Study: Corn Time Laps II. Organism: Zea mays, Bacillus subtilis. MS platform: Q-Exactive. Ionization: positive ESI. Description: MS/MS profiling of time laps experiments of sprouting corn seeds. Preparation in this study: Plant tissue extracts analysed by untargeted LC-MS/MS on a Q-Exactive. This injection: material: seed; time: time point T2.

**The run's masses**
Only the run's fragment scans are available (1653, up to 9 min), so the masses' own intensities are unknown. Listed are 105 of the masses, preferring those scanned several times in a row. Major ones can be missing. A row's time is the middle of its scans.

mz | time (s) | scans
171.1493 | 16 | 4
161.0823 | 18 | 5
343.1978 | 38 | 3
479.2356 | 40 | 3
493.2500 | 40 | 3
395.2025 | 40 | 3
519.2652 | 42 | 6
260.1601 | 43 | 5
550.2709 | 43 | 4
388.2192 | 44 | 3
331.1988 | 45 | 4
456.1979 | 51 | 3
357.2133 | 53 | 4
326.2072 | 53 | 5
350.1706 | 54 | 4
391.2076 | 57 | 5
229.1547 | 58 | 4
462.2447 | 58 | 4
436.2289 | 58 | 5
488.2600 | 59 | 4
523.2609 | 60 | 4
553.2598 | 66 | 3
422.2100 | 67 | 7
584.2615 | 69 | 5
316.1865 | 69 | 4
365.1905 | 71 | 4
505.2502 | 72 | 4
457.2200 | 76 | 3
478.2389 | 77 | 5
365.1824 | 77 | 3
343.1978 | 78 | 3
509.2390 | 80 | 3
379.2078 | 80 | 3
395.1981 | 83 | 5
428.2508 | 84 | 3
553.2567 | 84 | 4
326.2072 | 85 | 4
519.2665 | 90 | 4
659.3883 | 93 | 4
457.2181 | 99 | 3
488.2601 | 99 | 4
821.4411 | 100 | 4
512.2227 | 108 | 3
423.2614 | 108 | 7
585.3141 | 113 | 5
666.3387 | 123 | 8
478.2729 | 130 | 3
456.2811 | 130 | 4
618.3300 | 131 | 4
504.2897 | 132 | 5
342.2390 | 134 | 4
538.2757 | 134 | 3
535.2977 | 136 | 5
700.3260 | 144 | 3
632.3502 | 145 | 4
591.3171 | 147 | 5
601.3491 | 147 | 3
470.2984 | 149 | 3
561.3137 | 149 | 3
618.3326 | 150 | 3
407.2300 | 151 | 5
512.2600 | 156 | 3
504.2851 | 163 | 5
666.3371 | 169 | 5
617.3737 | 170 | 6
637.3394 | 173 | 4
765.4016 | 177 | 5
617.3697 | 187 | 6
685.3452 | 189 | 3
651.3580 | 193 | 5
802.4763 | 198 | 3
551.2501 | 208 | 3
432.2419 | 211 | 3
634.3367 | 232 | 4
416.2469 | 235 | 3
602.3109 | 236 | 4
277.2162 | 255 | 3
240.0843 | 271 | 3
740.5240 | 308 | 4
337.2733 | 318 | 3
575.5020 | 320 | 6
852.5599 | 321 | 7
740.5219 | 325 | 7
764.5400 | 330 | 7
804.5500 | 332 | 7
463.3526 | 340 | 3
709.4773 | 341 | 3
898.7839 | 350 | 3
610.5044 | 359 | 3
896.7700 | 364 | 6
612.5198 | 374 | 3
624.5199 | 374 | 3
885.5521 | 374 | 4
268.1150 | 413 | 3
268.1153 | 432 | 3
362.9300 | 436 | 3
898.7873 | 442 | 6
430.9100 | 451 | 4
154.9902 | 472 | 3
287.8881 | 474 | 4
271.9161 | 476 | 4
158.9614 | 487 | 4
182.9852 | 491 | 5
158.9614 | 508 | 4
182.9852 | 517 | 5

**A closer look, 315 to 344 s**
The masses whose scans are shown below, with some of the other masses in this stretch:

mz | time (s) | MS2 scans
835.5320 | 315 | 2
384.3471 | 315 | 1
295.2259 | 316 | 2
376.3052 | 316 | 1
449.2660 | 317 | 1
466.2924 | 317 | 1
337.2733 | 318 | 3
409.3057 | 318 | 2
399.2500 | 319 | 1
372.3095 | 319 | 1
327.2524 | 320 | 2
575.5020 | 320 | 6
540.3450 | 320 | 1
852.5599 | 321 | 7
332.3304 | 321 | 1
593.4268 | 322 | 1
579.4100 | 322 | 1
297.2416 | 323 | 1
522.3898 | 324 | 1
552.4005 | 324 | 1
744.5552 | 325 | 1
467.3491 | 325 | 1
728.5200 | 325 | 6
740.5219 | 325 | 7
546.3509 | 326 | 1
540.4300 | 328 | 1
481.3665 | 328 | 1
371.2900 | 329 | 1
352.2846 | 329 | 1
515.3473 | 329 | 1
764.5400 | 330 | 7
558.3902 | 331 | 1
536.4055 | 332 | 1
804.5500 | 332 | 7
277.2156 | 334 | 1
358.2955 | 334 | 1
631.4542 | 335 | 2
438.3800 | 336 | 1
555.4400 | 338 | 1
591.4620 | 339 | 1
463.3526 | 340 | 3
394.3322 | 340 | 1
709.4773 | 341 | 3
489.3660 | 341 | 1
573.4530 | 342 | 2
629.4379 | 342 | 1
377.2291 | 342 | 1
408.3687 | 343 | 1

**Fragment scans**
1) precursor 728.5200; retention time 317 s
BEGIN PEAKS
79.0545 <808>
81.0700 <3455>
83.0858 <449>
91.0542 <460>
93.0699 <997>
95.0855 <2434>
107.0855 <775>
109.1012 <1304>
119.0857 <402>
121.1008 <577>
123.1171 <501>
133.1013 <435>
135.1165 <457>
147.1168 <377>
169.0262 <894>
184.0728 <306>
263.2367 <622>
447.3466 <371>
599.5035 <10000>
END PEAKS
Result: Tentative composition C40H75NO8P+.
Fragment ions: 79.0545 = C6H7+; 81.0700 = C6H9+; 83.0858 = C6H11+; 91.0542 = C7H7+; 93.0699 = C7H9+; 95.0855 = C7H11+; 107.0855 = C8H11+; 109.1012 = C8H13+; 119.0857 = C9H11+; 121.1008 = C9H13+; 123.1171 = C9H15+; 133.1013 = C10H13+; 135.1165 = C10H15+; 169.0262 = C4H10O5P+; 263.2367 = C18H31O+; 599.5035 = C39H67O4+

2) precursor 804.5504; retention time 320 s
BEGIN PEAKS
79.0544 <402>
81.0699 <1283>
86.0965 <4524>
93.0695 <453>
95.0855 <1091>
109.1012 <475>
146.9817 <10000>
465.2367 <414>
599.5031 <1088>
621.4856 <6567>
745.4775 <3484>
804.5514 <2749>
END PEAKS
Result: A weak lead: PC 36:4, C44H80NO8P, [M+Na]+.
Fragment ions: 79.0544 = C6H7+; 81.0699 = C6H9+; 86.0965 = C5H12N+; 93.0695 = C7H9+; 95.0855 = C7H11+; 109.1012 = C8H13+; 146.9817 = C2H5NaO4P+; 465.2367 = C23H39NaO6P+; 745.4775 = C41H71NaO8P+ loss of C3H9N; 804.5514 = C44H80NNaO8P+ (precursor)

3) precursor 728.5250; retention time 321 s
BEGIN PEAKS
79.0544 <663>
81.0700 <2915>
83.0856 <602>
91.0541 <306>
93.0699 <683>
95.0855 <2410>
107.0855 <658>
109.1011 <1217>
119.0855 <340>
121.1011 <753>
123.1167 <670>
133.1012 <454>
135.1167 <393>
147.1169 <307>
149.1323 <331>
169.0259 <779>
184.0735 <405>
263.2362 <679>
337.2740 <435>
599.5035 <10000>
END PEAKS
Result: Tentative composition C40H75NO8P+. Likely class: Glycerophospholipids.
Fragment ions: 79.0544 = C6H7+; 81.0700 = C6H9+; 83.0856 = C6H11+; 93.0699 = C7H9+; 95.0855 = C7H11+; 107.0855 = C8H11+; 109.1011 = C8H13+; 121.1011 = C9H13+; 123.1167 = C9H15+; 133.1012 = C10H13+; 169.0259 = C4H10O5P+; 184.0735 = C5H15NO4P+; 263.2362 = C18H31O+; 337.2740 = C21H37O3+; 599.5035 = C39H67O4+

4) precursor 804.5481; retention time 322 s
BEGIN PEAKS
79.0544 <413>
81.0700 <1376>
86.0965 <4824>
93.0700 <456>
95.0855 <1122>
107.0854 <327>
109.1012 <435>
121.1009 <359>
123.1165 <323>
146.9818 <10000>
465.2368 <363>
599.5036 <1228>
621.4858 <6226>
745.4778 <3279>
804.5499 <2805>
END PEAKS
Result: A weak lead: PC 36:4, C44H80NO8P, [M+Na]+.
Fragment ions: 79.0544 = C6H7+; 81.0700 = C6H9+; 86.0965 = C5H12N+; 93.0700 = C7H9+; 95.0855 = C7H11+; 109.1012 = C8H13+; 146.9818 = C2H5NaO4P+; 745.4778 = C41H71NaO8P+ loss of C3H9N; 804.5499 = C44H80NNaO8P+ (precursor)

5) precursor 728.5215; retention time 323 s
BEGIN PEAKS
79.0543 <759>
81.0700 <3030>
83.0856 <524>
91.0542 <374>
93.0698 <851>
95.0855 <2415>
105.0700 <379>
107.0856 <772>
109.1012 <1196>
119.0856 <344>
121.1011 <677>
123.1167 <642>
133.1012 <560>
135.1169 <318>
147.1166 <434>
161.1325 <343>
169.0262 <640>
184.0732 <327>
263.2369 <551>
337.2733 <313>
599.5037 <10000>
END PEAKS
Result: Tentative composition C40H75NO8P+.
Fragment ions: 79.0543 = C6H7+; 81.0700 = C6H9+; 83.0856 = C6H11+; 93.0698 = C7H9+; 95.0855 = C7H11+; 107.0856 = C8H11+; 109.1012 = C8H13+; 121.1011 = C9H13+; 123.1167 = C9H15+; 133.1012 = C10H13+; 147.1166 = C11H15+; 169.0262 = C4H10O5P+; 263.2369 = C18H31O+; 599.5037 = C39H67O4+

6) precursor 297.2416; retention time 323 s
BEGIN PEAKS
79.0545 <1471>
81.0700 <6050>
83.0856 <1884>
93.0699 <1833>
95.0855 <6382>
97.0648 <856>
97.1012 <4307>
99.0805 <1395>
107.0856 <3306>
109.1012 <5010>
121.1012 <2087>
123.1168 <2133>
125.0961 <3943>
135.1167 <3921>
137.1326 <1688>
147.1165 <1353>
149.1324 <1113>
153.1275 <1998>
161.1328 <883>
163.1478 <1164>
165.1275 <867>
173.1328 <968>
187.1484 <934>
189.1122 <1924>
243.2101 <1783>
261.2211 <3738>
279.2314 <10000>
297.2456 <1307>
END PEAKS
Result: The ion is C18H33O3+.
Fragment ions: 79.0545 = C6H7+; 81.0700 = C6H9+; 83.0856 = C6H11+; 93.0699 = C7H9+; 95.0855 = C7H11+; 97.0648 = C6H9O+; 97.1012 = C7H13+; 99.0805 = C6H11O+ loss of C12H22O2; 107.0856 = C8H11+ loss of C10H22O3; 109.1012 = C8H13+ loss of C10H20O3; 121.1012 = C9H13+ loss of C9H20O3; 123.1168 = C9H15+ loss of C9H18O3; 125.0961 = C8H13O+ loss of C10H20O2; 135.1167 = C10H15+ loss of C8H18O3; 137.1326 = C10H17+ loss of C8H16O3; 147.1165 = C11H15+; 149.1324 = C11H17+ loss of C7H16O3; 153.1275 = C10H17O+ loss of C8H16O2; 161.1328 = C12H17+; 163.1478 = C12H19+ loss of C6H14O3; 165.1275 = C11H17O+ loss of C7H16O2; 243.2101 = C18H27+ loss of 3 H2O; 261.2211 = C18H29O+ loss of 2 H2O; 279.2314 = C18H31O2+ loss of H2O; 297.2456 = C18H33O3+ (precursor)

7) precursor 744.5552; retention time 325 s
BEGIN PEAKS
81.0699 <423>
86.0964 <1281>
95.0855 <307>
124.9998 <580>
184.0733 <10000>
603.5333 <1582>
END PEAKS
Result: The ion is C41H79NO8P+.
Fragment ions: 81.0699 = C6H9+; 86.0964 = C5H12N+; 124.9998 = C2H6O4P+; 184.0733 = C5H15NO4P+; 603.5333 = C39H71O4+ loss of C2H8NO4P

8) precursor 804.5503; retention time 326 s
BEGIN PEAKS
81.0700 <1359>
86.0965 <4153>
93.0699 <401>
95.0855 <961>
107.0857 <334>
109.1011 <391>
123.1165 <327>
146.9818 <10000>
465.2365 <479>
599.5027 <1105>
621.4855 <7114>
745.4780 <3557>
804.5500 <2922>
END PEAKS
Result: A weak lead: PC 36:4, C44H80NO8P, [M+Na]+.
Fragment ions: 81.0700 = C6H9+; 86.0965 = C5H12N+; 93.0699 = C7H9+; 95.0855 = C7H11+; 146.9818 = C2H5NaO4P+; 465.2365 = C23H39NaO6P+; 745.4780 = C41H71NaO8P+ loss of C3H9N; 804.5500 = C44H80NNaO8P+ (precursor)

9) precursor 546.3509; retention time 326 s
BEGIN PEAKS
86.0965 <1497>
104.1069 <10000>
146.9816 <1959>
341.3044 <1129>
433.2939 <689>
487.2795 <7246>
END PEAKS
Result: C26H54NO7P, seen as [M+Na]+: LPC 18:0.
Fragment ions: 86.0965 = C5H12N+; 104.1069 = C5H14NO+; 146.9816 = C2H5NaO4P+; 341.3044 = C21H41O3+; 487.2795 = C23H45NaO7P+ loss of C3H9N

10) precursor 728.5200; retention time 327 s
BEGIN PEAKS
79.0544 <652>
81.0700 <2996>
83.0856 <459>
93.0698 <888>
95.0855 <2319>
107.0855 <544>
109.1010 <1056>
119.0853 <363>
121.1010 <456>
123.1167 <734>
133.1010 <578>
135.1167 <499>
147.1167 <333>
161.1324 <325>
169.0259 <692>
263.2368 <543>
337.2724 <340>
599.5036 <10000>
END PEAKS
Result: Tentative composition C40H75NO8P+.
Fragment ions: 79.0544 = C6H7+; 81.0700 = C6H9+; 83.0856 = C6H11+; 93.0698 = C7H9+; 95.0855 = C7H11+; 107.0855 = C8H11+; 109.1010 = C8H13+; 121.1010 = C9H13+; 123.1167 = C9H15+; 133.1010 = C10H13+; 135.1167 = C10H15+; 169.0259 = C4H10O5P+; 263.2368 = C18H31O+; 599.5036 = C39H67O4+

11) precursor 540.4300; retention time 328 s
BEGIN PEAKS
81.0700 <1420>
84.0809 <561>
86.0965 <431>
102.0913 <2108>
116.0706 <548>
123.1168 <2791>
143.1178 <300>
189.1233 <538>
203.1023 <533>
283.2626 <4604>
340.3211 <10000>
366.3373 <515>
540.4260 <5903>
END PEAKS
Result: Small ions: 123.1168 C9H15+, 116.0706 C5H10NO2+, 84.0809 C5H10N+, 81.0700 C6H9+. No confident formula. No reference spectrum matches.

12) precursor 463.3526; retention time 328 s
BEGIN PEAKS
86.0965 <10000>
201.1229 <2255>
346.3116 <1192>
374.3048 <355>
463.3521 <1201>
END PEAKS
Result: Ion C25H48N2NaO4+, likely [M+Na]+ of C25H48N2O4; structure open. This scan alone may not settle the call.
Chance of each structure for C25H48N2O4 [M+Na]+: CCCCCCCCCCCCCCCC(=O)NC(C(=O)NC(C)C(=O)O)C(C)CC (in silico), p=0.05; CCCCCCCCCCCCCCCC(=O)NC(CC(C)C)C(=O)NC(C)C(=O)O (in silico), p=0.05; something else, p=0.90
Fragment ions: 86.0965 = C5H12N+; 201.1229 = C9H17N2O3+; 346.3116 = C23H40NO+; 463.3521 = C25H48N2NaO4+ (precursor)

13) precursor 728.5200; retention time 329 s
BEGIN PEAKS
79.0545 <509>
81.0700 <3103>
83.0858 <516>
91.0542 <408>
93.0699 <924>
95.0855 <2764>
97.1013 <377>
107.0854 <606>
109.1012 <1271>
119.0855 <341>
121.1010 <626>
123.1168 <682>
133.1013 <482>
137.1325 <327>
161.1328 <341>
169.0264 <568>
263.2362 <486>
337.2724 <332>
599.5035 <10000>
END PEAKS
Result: [M+NH4]+ of C40H71O8P; probably CCCCCC=CCC=CCCCCCCCC(=O)OCC(COP(=O)(O)OC)OC(=O)CCCCCCCC=CCC=CCCCCC or a near isomer.
Fragment ions: 79.0545 = C6H7+; 81.0700 = C6H9+; 83.0858 = C6H11+; 91.0542 = C7H7+; 93.0699 = C7H9+; 95.0855 = C7H11+; 107.0854 = C8H11+; 109.1012 = C8H13+; 121.1010 = C9H13+; 123.1168 = C9H15+; 133.1013 = C10H13+; 169.0264 = C4H10O5P+; 263.2362 = C18H31O+; 599.5035 = C39H67O4+

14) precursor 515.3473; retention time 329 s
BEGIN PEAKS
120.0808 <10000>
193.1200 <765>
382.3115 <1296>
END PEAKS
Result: Ion C30H47N2O5+, likely [M+H]+ of C30H46N2O5; structure open.
Chance of each structure for C30H46N2O5 [M+H]+: CCCCCC=CCC=CCCCCCCCC(=O)NC(Cc1ccccc1)C(=O)NC(CO)C(=O)O (in silico), p=0.11; CCCCCC=CCC=CCCCCCCCC(=O)NC(CO)C(=O)NC(Cc1ccccc1)C(=O)O (in silico), p=0.07; something else, p=0.82
Fragment ions: 120.0808 = C8H10N+; 382.3115 = C26H40NO+ loss of C4H7NO4

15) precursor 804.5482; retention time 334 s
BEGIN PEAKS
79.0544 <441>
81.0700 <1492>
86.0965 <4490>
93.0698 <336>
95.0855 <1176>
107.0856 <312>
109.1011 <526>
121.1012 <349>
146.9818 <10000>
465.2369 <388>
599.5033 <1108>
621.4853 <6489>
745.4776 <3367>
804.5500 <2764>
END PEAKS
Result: A weak lead: PC 36:4, C44H80NO8P, [M+Na]+.
Fragment ions: 79.0544 = C6H7+; 81.0700 = C6H9+; 86.0965 = C5H12N+; 95.0855 = C7H11+; 109.1011 = C8H13+; 146.9818 = C2H5NaO4P+; 745.4776 = C41H71NaO8P+ loss of C3H9N; 804.5500 = C44H80NNaO8P+ (precursor)

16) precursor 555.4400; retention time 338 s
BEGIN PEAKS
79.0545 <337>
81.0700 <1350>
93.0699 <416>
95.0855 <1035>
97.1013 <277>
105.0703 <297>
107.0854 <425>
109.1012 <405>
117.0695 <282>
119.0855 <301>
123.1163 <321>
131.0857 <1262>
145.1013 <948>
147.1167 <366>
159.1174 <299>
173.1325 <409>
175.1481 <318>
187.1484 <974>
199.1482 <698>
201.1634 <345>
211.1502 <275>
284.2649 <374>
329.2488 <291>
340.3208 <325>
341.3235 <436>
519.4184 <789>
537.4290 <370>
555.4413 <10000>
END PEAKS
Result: The ion is C36H59O4+.
Fragment ions: 79.0545 = C6H7+; 81.0700 = C6H9+; 93.0699 = C7H9+; 95.0855 = C7H11+; 97.1013 = C7H13+; 105.0703 = C8H9+; 107.0854 = C8H11+; 109.1012 = C8H13+; 117.0695 = C9H9+; 119.0855 = C9H11+; 123.1163 = C9H15+; 131.0857 = C10H11+; 145.1013 = C11H13+; 147.1167 = C11H15+; 159.1174 = C12H15+; 173.1325 = C13H17+; 175.1481 = C13H19+; 187.1484 = C14H19+; 199.1482 = C15H19+; 201.1634 = C15H21+; 329.2488 = C22H33O2+; 519.4184 = C36H55O2+ loss of 2 H2O; 537.4290 = C36H57O3+ loss of H2O; 555.4413 = C36H59O4+ (precursor)

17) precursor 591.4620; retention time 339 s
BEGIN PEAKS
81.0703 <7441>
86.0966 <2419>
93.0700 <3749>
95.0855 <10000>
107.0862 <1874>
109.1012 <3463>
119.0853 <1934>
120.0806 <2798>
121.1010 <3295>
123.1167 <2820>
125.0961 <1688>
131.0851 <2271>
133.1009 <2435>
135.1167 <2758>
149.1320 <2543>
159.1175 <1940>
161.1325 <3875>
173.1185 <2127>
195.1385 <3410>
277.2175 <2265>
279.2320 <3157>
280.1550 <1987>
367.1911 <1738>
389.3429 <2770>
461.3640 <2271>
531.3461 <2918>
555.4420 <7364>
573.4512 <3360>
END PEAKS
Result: Ion C36H63O6+; neutral C36H62O6, RDBE 6; structure open.
Fragment ions: 81.0703 = C6H9+; 93.0700 = C7H9+; 95.0855 = C7H11+; 107.0862 = C8H11+; 109.1012 = C8H13+; 119.0853 = C9H11+; 121.1010 = C9H13+; 123.1167 = C9H15+; 125.0961 = C8H13O+; 131.0851 = C10H11+; 133.1009 = C10H13+; 135.1167 = C10H15+; 149.1320 = C11H17+; 159.1175 = C12H15+; 161.1325 = C12H17+; 195.1385 = C12H19O2+; 277.2175 = C18H29O2+; 279.2320 = C18H31O2+; 389.3429 = C26H45O2+; 461.3640 = C29H49O4+ loss of C7H14O2; 555.4420 = C36H59O4+ loss of 2 H2O; 573.4512 = C36H61O5+ loss of H2O

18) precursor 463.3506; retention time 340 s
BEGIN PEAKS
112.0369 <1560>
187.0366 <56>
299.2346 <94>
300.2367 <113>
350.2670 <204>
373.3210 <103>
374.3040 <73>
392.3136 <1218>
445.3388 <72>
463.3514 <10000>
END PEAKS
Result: Ion C25H48N2NaO4+, likely [M+Na]+ of C25H48N2O4; structure open.
Chance of each structure for C25H48N2O4 [M+Na]+: CCCCCCCCCCCCCCCC(=O)NC(C(=O)NC(C)C(=O)O)C(C)CC (in silico), p=0.07; CCCCCCCCCCCCCCCC(=O)NC(CC(C)C)C(=O)NC(C)C(=O)O (in silico), p=0.06; something else, p=0.87
Fragment ions: 112.0369 = C3H7NNaO2+; 445.3388 = C25H46N2NaO3+ loss of H2O; 463.3514 = C25H48N2NaO4+ (precursor)

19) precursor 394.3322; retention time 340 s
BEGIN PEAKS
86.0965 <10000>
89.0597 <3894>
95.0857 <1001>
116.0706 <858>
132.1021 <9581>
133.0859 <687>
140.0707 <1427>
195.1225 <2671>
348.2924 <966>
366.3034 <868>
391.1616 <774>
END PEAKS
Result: Ion C24H44NO3+, likely [M+H]+ of C24H43NO3; structure open. Likely class: Carboxylic acids and derivatives.
Fragment ions: 86.0965 = C5H12N+; 95.0857 = C7H11+; 116.0706 = C5H10NO2+; 132.1021 = C6H14NO2+; 140.0707 = C7H10NO2+

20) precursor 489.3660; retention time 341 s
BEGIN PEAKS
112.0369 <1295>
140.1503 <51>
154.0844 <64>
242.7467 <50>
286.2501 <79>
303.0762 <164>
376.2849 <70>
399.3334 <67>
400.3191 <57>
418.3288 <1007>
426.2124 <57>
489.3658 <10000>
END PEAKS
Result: Ion C27H50N2NaO4+, likely [M+Na]+ of C27H50N2O4; structure open. Likely class: Carboxylic acids and derivatives.
Chance of each structure for C27H50N2O4 [M+Na]+: CCCCCCCCC=CCCCCCCCC(=O)NC(C(=O)NC(C)C(=O)O)C(C)CC (in silico), p=0.08; something else, p=0.92
Fragment ions: 112.0369 = C3H7NNaO2+; 154.0844 = C6H13NNaO2+; 286.2501 = C18H33NNa+; 376.2849 = C23H38NO3+; 399.3334 = C24H44N2NaO+ loss of C3H6O3; 418.3288 = C24H45NNaO3+ loss of C3H5NO; 489.3658 = C27H50N2NaO4+ (precursor)

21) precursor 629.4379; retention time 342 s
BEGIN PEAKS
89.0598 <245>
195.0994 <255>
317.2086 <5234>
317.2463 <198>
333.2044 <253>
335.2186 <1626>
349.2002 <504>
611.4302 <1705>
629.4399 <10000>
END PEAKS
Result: Ion C36H62NaO7+, likely [M+Na]+ of C36H62O7; structure open. Likely class: Fatty Acyls.
Fragment ions: 195.0994 = C9H16NaO3+; 317.2086 = C18H30NaO3+; 335.2186 = C18H32NaO4+; 611.4302 = C36H60NaO6+ loss of H2O; 629.4399 = C36H62NaO7+ (precursor)

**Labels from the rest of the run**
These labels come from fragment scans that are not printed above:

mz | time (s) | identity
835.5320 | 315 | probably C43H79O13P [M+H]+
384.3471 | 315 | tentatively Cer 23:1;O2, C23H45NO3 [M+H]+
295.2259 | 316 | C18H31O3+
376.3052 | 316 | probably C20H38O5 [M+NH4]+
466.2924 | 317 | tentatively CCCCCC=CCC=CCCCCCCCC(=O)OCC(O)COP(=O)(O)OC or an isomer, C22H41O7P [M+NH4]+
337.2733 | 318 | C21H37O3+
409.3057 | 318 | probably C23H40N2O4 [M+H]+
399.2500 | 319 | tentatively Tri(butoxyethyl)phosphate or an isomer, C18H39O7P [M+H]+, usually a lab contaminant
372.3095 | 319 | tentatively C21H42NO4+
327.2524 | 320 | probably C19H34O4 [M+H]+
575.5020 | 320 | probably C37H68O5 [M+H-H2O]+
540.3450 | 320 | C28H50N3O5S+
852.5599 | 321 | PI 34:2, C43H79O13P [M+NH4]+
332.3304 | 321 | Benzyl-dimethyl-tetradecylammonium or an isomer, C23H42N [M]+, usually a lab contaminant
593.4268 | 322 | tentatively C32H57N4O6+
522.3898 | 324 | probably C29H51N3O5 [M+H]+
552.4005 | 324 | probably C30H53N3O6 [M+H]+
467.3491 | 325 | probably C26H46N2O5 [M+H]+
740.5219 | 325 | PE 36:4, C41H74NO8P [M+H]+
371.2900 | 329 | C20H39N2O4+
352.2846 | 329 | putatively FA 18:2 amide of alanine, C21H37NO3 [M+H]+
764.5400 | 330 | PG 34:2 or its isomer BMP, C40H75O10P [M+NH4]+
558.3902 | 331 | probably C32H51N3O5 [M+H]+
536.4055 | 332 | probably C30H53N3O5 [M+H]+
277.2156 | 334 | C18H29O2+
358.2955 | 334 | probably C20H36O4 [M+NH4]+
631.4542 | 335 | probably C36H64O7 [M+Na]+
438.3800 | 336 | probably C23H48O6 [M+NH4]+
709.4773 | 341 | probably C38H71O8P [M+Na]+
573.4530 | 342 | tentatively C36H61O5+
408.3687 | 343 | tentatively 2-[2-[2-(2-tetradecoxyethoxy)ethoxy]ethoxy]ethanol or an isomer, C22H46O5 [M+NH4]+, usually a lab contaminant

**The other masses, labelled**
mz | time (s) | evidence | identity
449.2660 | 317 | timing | probably [M+H]+ of the molecule that gives 466.2924 (tentatively CCCCCC=CCC=CCCCCCCCC(=O)OCC(O)COP(=O)(O)OC or an isomer)
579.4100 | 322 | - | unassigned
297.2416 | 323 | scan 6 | C18H33O3+
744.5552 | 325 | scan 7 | C41H79NO8P+
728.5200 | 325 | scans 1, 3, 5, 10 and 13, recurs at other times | likely CCCCCC=CCC=CCCCCCCCC(=O)OCC(COP(=O)(O)OC)OC(=O)CCCCCCCC=CCC=CCCCCC or an isomer, C40H71O8P [M+NH4]+ (perhaps background, or a peak's tail)
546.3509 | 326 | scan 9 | putatively LPC 18:0, C26H54NO7P [M+Na]+
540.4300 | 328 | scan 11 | unassigned
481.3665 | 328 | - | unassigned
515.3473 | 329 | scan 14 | probably C30H46N2O5 [M+H]+
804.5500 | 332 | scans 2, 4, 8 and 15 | tentatively PC 36:4, C44H80NO8P [M+Na]+
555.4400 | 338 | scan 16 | C36H59O4+
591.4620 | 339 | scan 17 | C36H63O6+
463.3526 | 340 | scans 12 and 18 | probably C25H48N2O4 [M+Na]+
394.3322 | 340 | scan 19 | probably C24H43NO3 [M+H]+
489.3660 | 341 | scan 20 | probably C27H50N2O4 [M+Na]+
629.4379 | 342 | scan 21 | probably C36H62O7 [M+Na]+
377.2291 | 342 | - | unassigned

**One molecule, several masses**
- At 317 s, 2 masses probably come from one molecule, tentatively CCCCCC=CCC=CCCCCCCCC(=O)OCC(O)COP(=O)(O)OC or an isomer (C22H41O7P): 466.2924 [M+NH4]+ and 449.2660 [M+H]+.